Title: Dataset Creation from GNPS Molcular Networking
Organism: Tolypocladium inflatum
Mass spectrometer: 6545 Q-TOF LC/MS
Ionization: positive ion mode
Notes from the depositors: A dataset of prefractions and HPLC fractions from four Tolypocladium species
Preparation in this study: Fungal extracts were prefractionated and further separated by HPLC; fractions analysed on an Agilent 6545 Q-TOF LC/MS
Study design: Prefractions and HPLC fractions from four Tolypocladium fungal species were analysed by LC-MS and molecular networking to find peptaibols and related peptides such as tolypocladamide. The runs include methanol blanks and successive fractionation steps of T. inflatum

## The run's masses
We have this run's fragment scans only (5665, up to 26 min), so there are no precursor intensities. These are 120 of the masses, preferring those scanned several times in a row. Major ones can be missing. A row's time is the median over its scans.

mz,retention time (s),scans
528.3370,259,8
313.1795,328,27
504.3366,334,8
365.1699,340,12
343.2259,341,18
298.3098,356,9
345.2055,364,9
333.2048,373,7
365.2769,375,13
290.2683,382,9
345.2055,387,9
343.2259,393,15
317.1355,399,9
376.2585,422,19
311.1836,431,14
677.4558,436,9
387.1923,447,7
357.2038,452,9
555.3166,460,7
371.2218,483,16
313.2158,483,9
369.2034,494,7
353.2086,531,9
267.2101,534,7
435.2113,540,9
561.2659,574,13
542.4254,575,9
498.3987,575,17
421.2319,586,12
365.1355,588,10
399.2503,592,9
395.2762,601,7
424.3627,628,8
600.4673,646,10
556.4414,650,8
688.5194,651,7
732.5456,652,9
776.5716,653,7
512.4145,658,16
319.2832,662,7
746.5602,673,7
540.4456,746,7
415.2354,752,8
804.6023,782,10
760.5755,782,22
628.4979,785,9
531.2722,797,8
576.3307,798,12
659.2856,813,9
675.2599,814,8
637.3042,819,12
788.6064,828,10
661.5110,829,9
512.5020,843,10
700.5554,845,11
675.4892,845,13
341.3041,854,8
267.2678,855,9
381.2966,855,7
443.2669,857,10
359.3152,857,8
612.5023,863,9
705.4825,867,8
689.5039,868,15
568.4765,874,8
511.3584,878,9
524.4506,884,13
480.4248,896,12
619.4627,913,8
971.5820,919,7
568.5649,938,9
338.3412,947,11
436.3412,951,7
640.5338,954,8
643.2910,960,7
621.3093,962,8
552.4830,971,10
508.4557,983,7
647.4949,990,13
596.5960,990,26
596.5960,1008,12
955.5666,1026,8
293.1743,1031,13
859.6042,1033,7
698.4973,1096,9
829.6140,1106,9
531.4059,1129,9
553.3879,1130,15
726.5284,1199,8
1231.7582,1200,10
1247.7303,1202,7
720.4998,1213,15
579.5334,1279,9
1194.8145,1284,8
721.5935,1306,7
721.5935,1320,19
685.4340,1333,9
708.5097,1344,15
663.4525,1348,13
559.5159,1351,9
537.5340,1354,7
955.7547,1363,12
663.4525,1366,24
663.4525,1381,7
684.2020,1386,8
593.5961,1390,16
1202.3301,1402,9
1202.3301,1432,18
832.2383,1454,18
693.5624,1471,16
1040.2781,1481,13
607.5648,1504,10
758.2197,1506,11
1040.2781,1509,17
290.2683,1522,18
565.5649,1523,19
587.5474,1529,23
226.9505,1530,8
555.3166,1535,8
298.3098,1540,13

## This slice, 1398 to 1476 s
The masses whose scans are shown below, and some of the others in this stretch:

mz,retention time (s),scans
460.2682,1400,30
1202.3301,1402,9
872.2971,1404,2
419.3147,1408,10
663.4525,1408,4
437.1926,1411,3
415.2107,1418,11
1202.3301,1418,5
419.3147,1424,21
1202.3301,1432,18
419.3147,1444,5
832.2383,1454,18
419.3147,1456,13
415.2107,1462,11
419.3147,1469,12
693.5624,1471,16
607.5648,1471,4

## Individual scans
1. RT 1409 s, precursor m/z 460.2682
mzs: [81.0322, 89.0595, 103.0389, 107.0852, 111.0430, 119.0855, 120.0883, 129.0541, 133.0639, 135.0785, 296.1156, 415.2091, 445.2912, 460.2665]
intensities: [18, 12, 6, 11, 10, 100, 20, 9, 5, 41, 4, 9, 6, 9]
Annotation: The ion is C26H38NO6+. This scan alone may not settle the call.
Annotated peaks: m/z 460.2665 precursor; m/z 415.2091 C24H31O6+ loss of C2H7N; m/z 133.0639 C9H9O+; m/z 129.0541 C6H9O3+; m/z 119.0855 C9H11+; m/z 111.0430 C6H7O2+; m/z 107.0852 C8H11+; m/z 103.0389 C4H7O3+

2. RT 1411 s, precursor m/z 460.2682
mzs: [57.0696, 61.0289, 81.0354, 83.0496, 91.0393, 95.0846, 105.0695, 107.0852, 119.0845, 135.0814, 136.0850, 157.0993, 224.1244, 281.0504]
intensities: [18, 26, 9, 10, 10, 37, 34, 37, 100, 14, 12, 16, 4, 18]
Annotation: The ion is C26H38NO6+. Class: Prenol lipids.
Annotated peaks: m/z 119.0845 C9H11+; m/z 107.0852 C8H11+; m/z 105.0695 C8H9+; m/z 95.0846 C7H11+; m/z 91.0393 C3H7O3+; m/z 83.0496 C5H7O+; m/z 61.0289 C2H5O2+; m/z 57.0696 C4H9+

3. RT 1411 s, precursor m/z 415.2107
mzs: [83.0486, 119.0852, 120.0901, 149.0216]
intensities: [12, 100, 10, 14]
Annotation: The ion is C24H31O6+.
Annotated peaks: m/z 119.0852 C9H11+; m/z 83.0486 C5H7O+

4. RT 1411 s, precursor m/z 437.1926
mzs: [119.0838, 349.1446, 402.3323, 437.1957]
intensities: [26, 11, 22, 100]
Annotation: The ion is C24H30NaO6+.
Annotated peaks: m/z 437.1957 precursor; m/z 349.1446 C22H21O4+

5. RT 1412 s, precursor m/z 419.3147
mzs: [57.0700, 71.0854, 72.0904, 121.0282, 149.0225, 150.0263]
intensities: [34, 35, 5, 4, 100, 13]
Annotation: [M+H]+ of Diisononyl phthalate (C26H42O4); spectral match. CC(C)CCCCCCOC(=O)c1ccccc1C(=O)OCCCCCCC(C)C Stereochemistry is not determined. Class: Benzene and substituted derivatives.
Annotated peaks: m/z 149.0225 C8H5O3+; m/z 121.0282 C7H5O2+; m/z 71.0854 C5H11+; m/z 57.0700 C4H9+

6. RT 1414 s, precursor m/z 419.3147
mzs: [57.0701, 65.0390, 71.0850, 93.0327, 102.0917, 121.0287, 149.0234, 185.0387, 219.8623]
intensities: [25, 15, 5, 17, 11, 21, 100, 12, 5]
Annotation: Neutral formula C26H42O4 ([M+H]+); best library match Diisononyl phthalate, SMILES CC(C)CCCCCCOC(=O)c1ccccc1C(=O)OCCCCCCC(C)C. A positional isomer or stereoisomer could give the same spectrum. Belongs to Benzenoids / Benzene and substituted derivatives.
Annotated peaks: m/z 149.0234 C8H5O3+; m/z 121.0287 C7H5O2+; m/z 93.0327 C6H5O+; m/z 71.0850 C5H11+; m/z 65.0390 C5H5+; m/z 57.0701 C4H9+

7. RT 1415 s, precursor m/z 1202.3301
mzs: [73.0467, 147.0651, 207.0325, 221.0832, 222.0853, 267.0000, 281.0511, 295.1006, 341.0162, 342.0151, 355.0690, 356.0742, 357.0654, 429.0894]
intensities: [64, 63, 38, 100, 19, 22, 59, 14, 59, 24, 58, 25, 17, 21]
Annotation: No annotation.

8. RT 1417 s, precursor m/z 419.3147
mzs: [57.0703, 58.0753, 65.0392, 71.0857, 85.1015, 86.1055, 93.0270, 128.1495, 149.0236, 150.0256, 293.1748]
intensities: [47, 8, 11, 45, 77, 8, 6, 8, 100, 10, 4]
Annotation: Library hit: Diisononyl phthalate; C26H42O4; [M+H]+; CC(C)CCCCCCOC(=O)c1ccccc1C(=O)OCCCCCCC(C)C. Alternative with the same formula: Maxacalcitol (C=C1C(=CC=C2CCCC3(C)C2CCC3C(C)OCCC(C)(C)O)CC(O)CC1O). Compound class: Benzene and substituted derivatives.
Annotated peaks: m/z 293.1748 C17H25O4+; m/z 149.0236 C8H5O3+; m/z 85.1015 C6H13+; m/z 71.0857 C5H11+; m/z 57.0703 C4H9+

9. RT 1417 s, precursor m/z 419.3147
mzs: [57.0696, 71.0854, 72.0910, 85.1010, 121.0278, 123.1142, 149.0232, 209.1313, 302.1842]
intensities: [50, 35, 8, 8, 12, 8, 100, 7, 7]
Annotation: Neutral formula C26H42O4 ([M+H]+); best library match Diisononyl phthalate, SMILES O(CCCCCCC(C)C)C(=O)c1ccccc1C(=O)OCCCCCCC(C)C. No standard was run, so an isomer is possible. Belongs to Benzenoids / Benzene and substituted derivatives.
Annotated peaks: m/z 149.0232 C8H5O3+; m/z 121.0278 C7H5O2+; m/z 85.1010 C6H13+; m/z 71.0854 C5H11+; m/z 57.0696 C4H9+

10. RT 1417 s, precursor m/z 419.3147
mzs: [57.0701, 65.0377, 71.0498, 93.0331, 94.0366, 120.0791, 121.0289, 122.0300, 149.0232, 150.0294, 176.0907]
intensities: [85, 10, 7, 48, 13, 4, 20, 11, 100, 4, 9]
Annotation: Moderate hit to Diisononyl phthalate, CC(C)CCCCCCOC(=O)c1ccccc1C(=O)OCCCCCCC(C)C; C26H42O4 as [M+H]+. The formula is firmer than the structure. (Benzenoids > Benzene and substituted derivatives).
Annotated peaks: m/z 149.0232 C8H5O3+; m/z 121.0289 C7H5O2+; m/z 93.0331 C6H5O+; m/z 65.0377 C5H5+; m/z 57.0701 C4H9+

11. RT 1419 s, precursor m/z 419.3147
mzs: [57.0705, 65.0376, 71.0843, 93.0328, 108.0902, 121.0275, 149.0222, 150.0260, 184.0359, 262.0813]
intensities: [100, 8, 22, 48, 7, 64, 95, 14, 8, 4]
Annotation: [M+H]+, C26H42O4, O=C(OCCCCCCC(C)C)c1ccccc1C(=O)OCCCCCCC(C)C, Diisononyl phthalate [level 2] A positional isomer or stereoisomer could give the same spectrum. Class: Benzenoids > Benzene and substituted derivatives.
Annotated peaks: m/z 149.0222 C8H5O3+; m/z 121.0275 C7H5O2+; m/z 93.0328 C6H5O+; m/z 65.0376 C5H5+; m/z 57.0705 C4H9+

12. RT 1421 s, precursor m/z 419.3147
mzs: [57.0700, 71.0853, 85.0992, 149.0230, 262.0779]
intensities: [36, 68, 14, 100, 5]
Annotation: Putatively Diisononyl phthalate (C26H42O4, [M+H]+): C(C)(C)CCCCCCOC(=O)c1ccccc1C(=O)OCCCCCCC(C)C Ambiguous: Maxacalcitol (C=C1C(=CC=C2CCCC3(C)C2CCC3C(C)OCCC(C)(C)O)CC(O)CC1O) fits too. Class: Benzenoids / Benzene and substituted derivatives.
Annotated peaks: m/z 149.0230 C8H5O3+; m/z 71.0853 C5H11+; m/z 57.0700 C4H9+

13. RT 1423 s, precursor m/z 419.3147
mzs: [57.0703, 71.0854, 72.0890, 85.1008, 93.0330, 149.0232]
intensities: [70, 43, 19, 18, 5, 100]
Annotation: Neutral formula C26H42O4 ([M+H]+); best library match Diisononyl phthalate, SMILES C(CCCCCOC(=O)c1ccccc1C(=O)OCCCCCCC(C)C)C(C)C. Ambiguous: Maxacalcitol (C=C1C(=CC=C2CCCC3(C)C2CCC3C(C)OCCC(C)(C)O)CC(O)CC1O) fits too. Compound class: Benzene and substituted derivatives.
Annotated peaks: m/z 149.0232 C8H5O3+; m/z 93.0330 C6H5O+; m/z 85.1008 C6H13+; m/z 71.0854 C5H11+; m/z 57.0703 C4H9+

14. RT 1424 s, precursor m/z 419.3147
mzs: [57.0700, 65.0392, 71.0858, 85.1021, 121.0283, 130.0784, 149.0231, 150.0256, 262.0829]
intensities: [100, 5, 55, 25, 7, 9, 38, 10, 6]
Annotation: C26H42O4, seen as [M+H]+. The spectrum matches Diisononyl phthalate, CC(C)CCCCCCOC(=O)c1ccccc1C(=O)OCCCCCCC(C)C (MSI level 2). Regioisomers cannot be ruled out by MS2. Compound class: Benzenoids / Benzene and substituted derivatives.
Annotated peaks: m/z 149.0231 C8H5O3+; m/z 121.0283 C7H5O2+; m/z 85.1021 C6H13+; m/z 71.0858 C5H11+; m/z 57.0700 C4H9+

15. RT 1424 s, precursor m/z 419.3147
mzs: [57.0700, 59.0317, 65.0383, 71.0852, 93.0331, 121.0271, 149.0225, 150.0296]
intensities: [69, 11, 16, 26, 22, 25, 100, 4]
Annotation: [M+H]+, C26H42O4, CC(C)CCCCCCOC(=O)c1ccccc1C(=O)OCCCCCCC(C)C, Diisononyl phthalate [level 2] Stereochemistry is not determined. Belongs to Benzenoids > Benzene and substituted derivatives.
Annotated peaks: m/z 149.0225 C8H5O3+; m/z 93.0331 C6H5O+; m/z 71.0852 C5H11+; m/z 65.0383 C5H5+; m/z 57.0700 C4H9+

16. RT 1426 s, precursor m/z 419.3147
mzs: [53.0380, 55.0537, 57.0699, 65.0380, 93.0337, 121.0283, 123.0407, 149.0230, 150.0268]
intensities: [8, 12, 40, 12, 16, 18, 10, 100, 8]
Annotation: [M+H]+ of C26H42O4. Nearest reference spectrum Diisononyl phthalate, C(CCCC(C)C)CCOC(=O)c1ccccc1C(=O)OCCCCCCC(C)C; the fit is partial, so an isomer is as likely. Belongs to Benzenoids > Benzene and substituted derivatives.
Annotated peaks: m/z 149.0230 C8H5O3+; m/z 121.0283 C7H5O2+; m/z 93.0337 C6H5O+; m/z 65.0380 C5H5+; m/z 57.0699 C4H9+

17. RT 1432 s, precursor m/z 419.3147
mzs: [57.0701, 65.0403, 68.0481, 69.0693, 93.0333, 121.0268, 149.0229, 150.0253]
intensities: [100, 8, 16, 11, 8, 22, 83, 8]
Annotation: C26H42O4, seen as [M+H]+. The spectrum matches Diisononyl phthalate, C(CCCCOC(=O)c1ccccc1C(=O)OCCCCCCC(C)C)CC(C)C (MSI level 2). A positional isomer or stereoisomer could give the same spectrum. Compound class: Benzenoids > Benzene and substituted derivatives.
Annotated peaks: m/z 149.0229 C8H5O3+; m/z 93.0333 C6H5O+; m/z 57.0701 C4H9+

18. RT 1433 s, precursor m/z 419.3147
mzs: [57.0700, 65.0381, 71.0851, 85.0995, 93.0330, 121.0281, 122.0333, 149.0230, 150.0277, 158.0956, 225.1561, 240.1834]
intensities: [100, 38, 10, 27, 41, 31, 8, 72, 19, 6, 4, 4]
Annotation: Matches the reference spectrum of Diisononyl phthalate. Formula C26H42O4, ion [M+H]+, structure CC(C)CCCCCCOC(=O)c1ccccc1C(=O)OCCCCCCC(C)C. No standard was run, so an isomer is possible. (Benzene and substituted derivatives).
Annotated peaks: m/z 149.0230 C8H5O3+; m/z 121.0281 C7H5O2+; m/z 93.0330 C6H5O+; m/z 65.0381 C5H5+; m/z 57.0700 C4H9+

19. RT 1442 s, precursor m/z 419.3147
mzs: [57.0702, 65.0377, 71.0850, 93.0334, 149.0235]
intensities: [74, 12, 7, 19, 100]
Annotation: Neutral formula C26H42O4 ([M+H]+); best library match Diisononyl phthalate, SMILES CC(C)CCCCCCOC(=O)c1ccccc1C(=O)OCCCCCCC(C)C. Isomers are not excluded. (Benzene and substituted derivatives).
Annotated peaks: m/z 149.0235 C8H5O3+; m/z 93.0334 C6H5O+; m/z 71.0850 C5H11+; m/z 65.0377 C5H5+; m/z 57.0702 C4H9+

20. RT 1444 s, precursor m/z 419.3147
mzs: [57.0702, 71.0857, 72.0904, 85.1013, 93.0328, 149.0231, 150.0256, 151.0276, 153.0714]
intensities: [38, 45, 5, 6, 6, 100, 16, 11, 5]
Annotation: Diisononyl phthalate, C26H42O4, [M+H]+, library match (level 2). SMILES C(CCCCCC(C)C)OC(=O)c1ccccc1C(=O)OCCCCCCC(C)C Could also be Maxacalcitol (C=C1C(=CC=C2CCCC3(C)C2CCC3C(C)OCCC(C)(C)O)CC(O)CC1O). Compound class: Benzenoids / Benzene and substituted derivatives.
Annotated peaks: m/z 149.0231 C8H5O3+; m/z 93.0328 C6H5O+; m/z 85.1013 C6H13+; m/z 71.0857 C5H11+; m/z 57.0702 C4H9+

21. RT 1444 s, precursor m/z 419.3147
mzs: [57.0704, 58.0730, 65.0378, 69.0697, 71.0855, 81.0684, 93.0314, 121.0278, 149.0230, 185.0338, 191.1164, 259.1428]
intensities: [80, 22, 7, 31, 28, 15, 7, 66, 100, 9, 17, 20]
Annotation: [M+H]+ of C26H42O4. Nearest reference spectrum Diisononyl phthalate, CC(C)CCCCCCOC(=O)c1ccccc1C(=O)OCCCCCCC(C)C; the fit is partial, so an isomer is as likely. Compound class: Benzenoids > Benzene and substituted derivatives.
Annotated peaks: m/z 149.0230 C8H5O3+; m/z 121.0278 C7H5O2+; m/z 71.0855 C5H11+; m/z 65.0378 C5H5+; m/z 57.0704 C4H9+

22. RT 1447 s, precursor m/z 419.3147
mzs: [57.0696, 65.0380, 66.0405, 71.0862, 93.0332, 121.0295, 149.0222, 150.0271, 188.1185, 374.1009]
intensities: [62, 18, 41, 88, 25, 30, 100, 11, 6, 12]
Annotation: Level 2: Diisononyl phthalate | C26H42O4 | [M+H]+ | CC(C)CCCCCCOC(=O)c1ccccc1C(=O)OCCCCCCC(C)C Isomers are not excluded. Class: Benzenoids > Benzene and substituted derivatives.
Annotated peaks: m/z 149.0222 C8H5O3+; m/z 93.0332 C6H5O+; m/z 71.0862 C5H11+; m/z 65.0380 C5H5+; m/z 57.0696 C4H9+

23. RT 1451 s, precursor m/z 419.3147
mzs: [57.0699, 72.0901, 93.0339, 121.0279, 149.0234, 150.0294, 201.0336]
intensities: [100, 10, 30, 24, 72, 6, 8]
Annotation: [M+H]+ of Diisononyl phthalate (C26H42O4); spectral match. CC(C)CCCCCCOC(=O)c1ccccc1C(=O)OCCCCCCC(C)C Regioisomers cannot be ruled out by MS2. Class: Benzenoids / Benzene and substituted derivatives.
Annotated peaks: m/z 149.0234 C8H5O3+; m/z 121.0279 C7H5O2+; m/z 93.0339 C6H5O+; m/z 57.0699 C4H9+

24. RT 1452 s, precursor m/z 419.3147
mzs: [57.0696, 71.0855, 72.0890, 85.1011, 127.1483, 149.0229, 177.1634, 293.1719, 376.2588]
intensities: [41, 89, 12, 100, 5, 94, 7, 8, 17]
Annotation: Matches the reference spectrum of Diisononyl phthalate. Formula C26H42O4, ion [M+H]+, structure O(CCCCCCC(C)C)C(=O)c1ccccc1C(=O)OCCCCCCC(C)C. Stereochemistry is not determined. (Benzenoids > Benzene and substituted derivatives).
Annotated peaks: m/z 149.0229 C8H5O3+; m/z 85.1011 C6H13+; m/z 71.0855 C5H11+; m/z 57.0696 C4H9+

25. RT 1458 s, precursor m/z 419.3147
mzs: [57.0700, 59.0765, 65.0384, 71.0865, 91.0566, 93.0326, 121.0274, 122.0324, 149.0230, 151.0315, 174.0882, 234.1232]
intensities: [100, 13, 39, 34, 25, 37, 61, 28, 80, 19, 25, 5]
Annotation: Neutral formula C26H42O4 ([M+H]+); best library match Diisononyl phthalate, SMILES CC(C)CCCCCCOC(=O)c1ccccc1C(=O)OCCCCCCC(C)C. No standard was run, so an isomer is possible. Belongs to Benzenoids / Benzene and substituted derivatives.
Annotated peaks: m/z 149.0230 C8H5O3+; m/z 121.0274 C7H5O2+; m/z 93.0326 C6H5O+; m/z 71.0865 C5H11+; m/z 65.0384 C5H5+; m/z 57.0700 C4H9+

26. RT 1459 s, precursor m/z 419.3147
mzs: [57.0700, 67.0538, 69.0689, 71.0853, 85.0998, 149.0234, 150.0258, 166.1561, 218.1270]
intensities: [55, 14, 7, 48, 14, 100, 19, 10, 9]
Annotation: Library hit: Diisononyl phthalate; C26H42O4; [M+H]+; c1(C(=O)OCCCCCCC(C)C)ccccc1C(=O)OCCCCCCC(C)C. Regioisomers cannot be ruled out by MS2. (Benzene and substituted derivatives).
Annotated peaks: m/z 149.0234 C8H5O3+; m/z 71.0853 C5H11+; m/z 57.0700 C4H9+

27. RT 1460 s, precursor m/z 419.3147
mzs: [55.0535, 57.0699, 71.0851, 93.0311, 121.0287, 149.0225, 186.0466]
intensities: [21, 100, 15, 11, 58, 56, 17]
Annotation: Diisononyl phthalate, C26H42O4, [M+H]+, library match (level 2). SMILES CC(C)CCCCCCOC(=O)c1ccccc1C(=O)OCCCCCCC(C)C No standard was run, so an isomer is possible. (Benzenoids / Benzene and substituted derivatives).
Annotated peaks: m/z 149.0225 C8H5O3+; m/z 121.0287 C7H5O2+; m/z 71.0851 C5H11+; m/z 57.0699 C4H9+

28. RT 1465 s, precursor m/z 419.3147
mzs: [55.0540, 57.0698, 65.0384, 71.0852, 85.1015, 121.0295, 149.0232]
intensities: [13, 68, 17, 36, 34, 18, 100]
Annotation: Putatively Diisononyl phthalate (C26H42O4, [M+H]+): CC(C)CCCCCCOC(=O)c1ccccc1C(=O)OCCCCCCC(C)C Ambiguous: Maxacalcitol (C=C1C(=CC=C2CCCC3(C)C2CCC3C(C)OCCC(C)(C)O)CC(O)CC1O) fits too. Class: Benzene and substituted derivatives.
Annotated peaks: m/z 149.0232 C8H5O3+; m/z 85.1015 C6H13+; m/z 71.0852 C5H11+; m/z 65.0384 C5H5+; m/z 57.0698 C4H9+

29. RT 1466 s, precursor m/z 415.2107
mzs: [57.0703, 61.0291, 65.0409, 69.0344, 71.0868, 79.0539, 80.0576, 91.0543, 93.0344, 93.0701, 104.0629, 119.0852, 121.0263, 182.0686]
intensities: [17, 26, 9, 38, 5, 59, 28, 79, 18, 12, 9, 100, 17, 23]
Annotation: The ion is C24H31O6+.
Annotated peaks: m/z 119.0852 C9H11+; m/z 93.0701 C7H9+; m/z 93.0344 C6H5O+; m/z 91.0543 C7H7+; m/z 79.0539 C6H7+; m/z 61.0291 C2H5O2+; m/z 57.0703 C4H9+

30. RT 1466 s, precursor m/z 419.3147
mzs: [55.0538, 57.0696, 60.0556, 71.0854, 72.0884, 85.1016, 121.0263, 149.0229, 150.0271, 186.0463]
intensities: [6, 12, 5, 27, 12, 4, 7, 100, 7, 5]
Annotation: C26H42O4, [M+H]+: Diisononyl phthalate or an isomer (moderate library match). CC(C)CCCCCCOC(=O)c1ccccc1C(=O)OCCCCCCC(C)C Ambiguous: Maxacalcitol (C=C1C(=CC=C2CCCC3(C)C2CCC3C(C)OCCC(C)(C)O)CC(O)CC1O) fits too. Belongs to Benzenoids / Benzene and substituted derivatives.
Annotated peaks: m/z 149.0229 C8H5O3+; m/z 85.1016 C6H13+; m/z 71.0854 C5H11+; m/z 57.0696 C4H9+

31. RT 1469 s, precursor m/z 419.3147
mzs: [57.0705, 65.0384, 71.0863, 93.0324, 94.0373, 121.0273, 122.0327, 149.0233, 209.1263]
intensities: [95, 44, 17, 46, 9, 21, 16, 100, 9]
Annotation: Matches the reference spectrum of Diisononyl phthalate. Formula C26H42O4, ion [M+H]+, structure CC(C)CCCCCCOC(=O)c1ccccc1C(=O)OCCCCCCC(C)C. Regioisomers cannot be ruled out by MS2. (Benzenoids / Benzene and substituted derivatives).
Annotated peaks: m/z 149.0233 C8H5O3+; m/z 121.0273 C7H5O2+; m/z 93.0324 C6H5O+; m/z 71.0863 C5H11+; m/z 65.0384 C5H5+; m/z 57.0705 C4H9+

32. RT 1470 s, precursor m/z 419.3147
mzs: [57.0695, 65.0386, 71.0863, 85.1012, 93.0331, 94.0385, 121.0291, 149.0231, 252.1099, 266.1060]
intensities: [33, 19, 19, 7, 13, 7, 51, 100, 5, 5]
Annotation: Neutral formula C26H42O4 ([M+H]+); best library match Diisononyl phthalate, SMILES CC(C)CCCCCCOC(=O)c1ccccc1C(=O)OCCCCCCC(C)C. Isomers are not excluded. Class: Benzenoids > Benzene and substituted derivatives.
Annotated peaks: m/z 149.0231 C8H5O3+; m/z 121.0291 C7H5O2+; m/z 93.0331 C6H5O+; m/z 71.0863 C5H11+; m/z 65.0386 C5H5+; m/z 57.0695 C4H9+

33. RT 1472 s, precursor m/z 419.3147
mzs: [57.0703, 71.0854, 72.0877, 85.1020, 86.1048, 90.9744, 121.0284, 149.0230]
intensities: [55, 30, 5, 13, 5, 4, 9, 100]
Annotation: Level 2: Diisononyl phthalate | C26H42O4 | [M+H]+ | CC(C)CCCCCCOC(=O)c1ccccc1C(=O)OCCCCCCC(C)C The spectrum does not separate it from Maxacalcitol (C=C1C(=CC=C2CCCC3(C)C2CCC3C(C)OCCC(C)(C)O)CC(O)CC1O). (Benzene and substituted derivatives).
Annotated peaks: m/z 149.0230 C8H5O3+; m/z 121.0284 C7H5O2+; m/z 85.1020 C6H13+; m/z 71.0854 C5H11+; m/z 57.0703 C4H9+

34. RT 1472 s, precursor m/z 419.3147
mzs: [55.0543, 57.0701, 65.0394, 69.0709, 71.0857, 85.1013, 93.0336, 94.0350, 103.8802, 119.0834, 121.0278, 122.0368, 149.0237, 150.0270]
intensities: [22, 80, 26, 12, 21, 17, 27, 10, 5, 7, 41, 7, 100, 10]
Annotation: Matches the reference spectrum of Diisononyl phthalate. Formula C26H42O4, ion [M+H]+, structure CC(C)CCCCCCOC(=O)c1ccccc1C(=O)OCCCCCCC(C)C. Isomers are not excluded. Belongs to Benzene and substituted derivatives.
Annotated peaks: m/z 149.0237 C8H5O3+; m/z 121.0278 C7H5O2+; m/z 93.0336 C6H5O+; m/z 71.0857 C5H11+; m/z 65.0394 C5H5+; m/z 57.0701 C4H9+

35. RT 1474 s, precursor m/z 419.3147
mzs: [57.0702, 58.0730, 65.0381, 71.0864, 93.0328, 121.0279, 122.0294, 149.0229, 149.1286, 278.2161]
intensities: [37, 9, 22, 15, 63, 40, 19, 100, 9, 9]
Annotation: Putatively Diisononyl phthalate (C26H42O4, [M+H]+): CC(C)CCCCCCOC(=O)c1ccccc1C(=O)OCCCCCCC(C)C Stereochemistry is not determined. Compound class: Benzenoids / Benzene and substituted derivatives.
Annotated peaks: m/z 149.0229 C8H5O3+; m/z 121.0279 C7H5O2+; m/z 93.0328 C6H5O+; m/z 71.0864 C5H11+; m/z 65.0381 C5H5+; m/z 57.0702 C4H9+

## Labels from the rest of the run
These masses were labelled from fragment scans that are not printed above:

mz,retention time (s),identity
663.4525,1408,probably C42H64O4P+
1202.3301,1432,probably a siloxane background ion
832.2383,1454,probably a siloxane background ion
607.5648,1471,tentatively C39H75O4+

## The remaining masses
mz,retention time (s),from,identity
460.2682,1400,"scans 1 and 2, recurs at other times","probably C26H38NO6+ (perhaps background, or a peak's tail)"
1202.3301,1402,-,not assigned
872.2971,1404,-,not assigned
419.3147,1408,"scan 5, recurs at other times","putatively Diisononyl phthalate or an isomer, C26H42O4 [M+H]+, usually a lab contaminant (perhaps background, or a peak's tail)"
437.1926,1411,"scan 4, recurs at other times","C24H30NaO6+ (perhaps background, or a peak's tail)"
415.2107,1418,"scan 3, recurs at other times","C24H31O6+ (perhaps background, or a peak's tail)"
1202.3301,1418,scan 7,not assigned
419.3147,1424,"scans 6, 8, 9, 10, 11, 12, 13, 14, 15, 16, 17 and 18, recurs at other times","putatively Diisononyl phthalate or an isomer, C26H42O4 [M+H]+, usually a lab contaminant (perhaps background, or a peak's tail)"
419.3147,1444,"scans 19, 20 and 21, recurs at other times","putatively Diisononyl phthalate or an isomer, C26H42O4 [M+H]+, usually a lab contaminant (perhaps background, or a peak's tail)"
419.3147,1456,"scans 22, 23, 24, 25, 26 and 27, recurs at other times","putatively Diisononyl phthalate or an isomer, C26H42O4 [M+H]+, usually a lab contaminant (perhaps background, or a peak's tail)"
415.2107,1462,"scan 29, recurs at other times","C24H31O6+ (perhaps background, or a peak's tail)"
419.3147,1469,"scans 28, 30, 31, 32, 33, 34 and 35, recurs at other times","putatively Diisononyl phthalate or an isomer, C26H42O4 [M+H]+, usually a lab contaminant (perhaps background, or a peak's tail)"
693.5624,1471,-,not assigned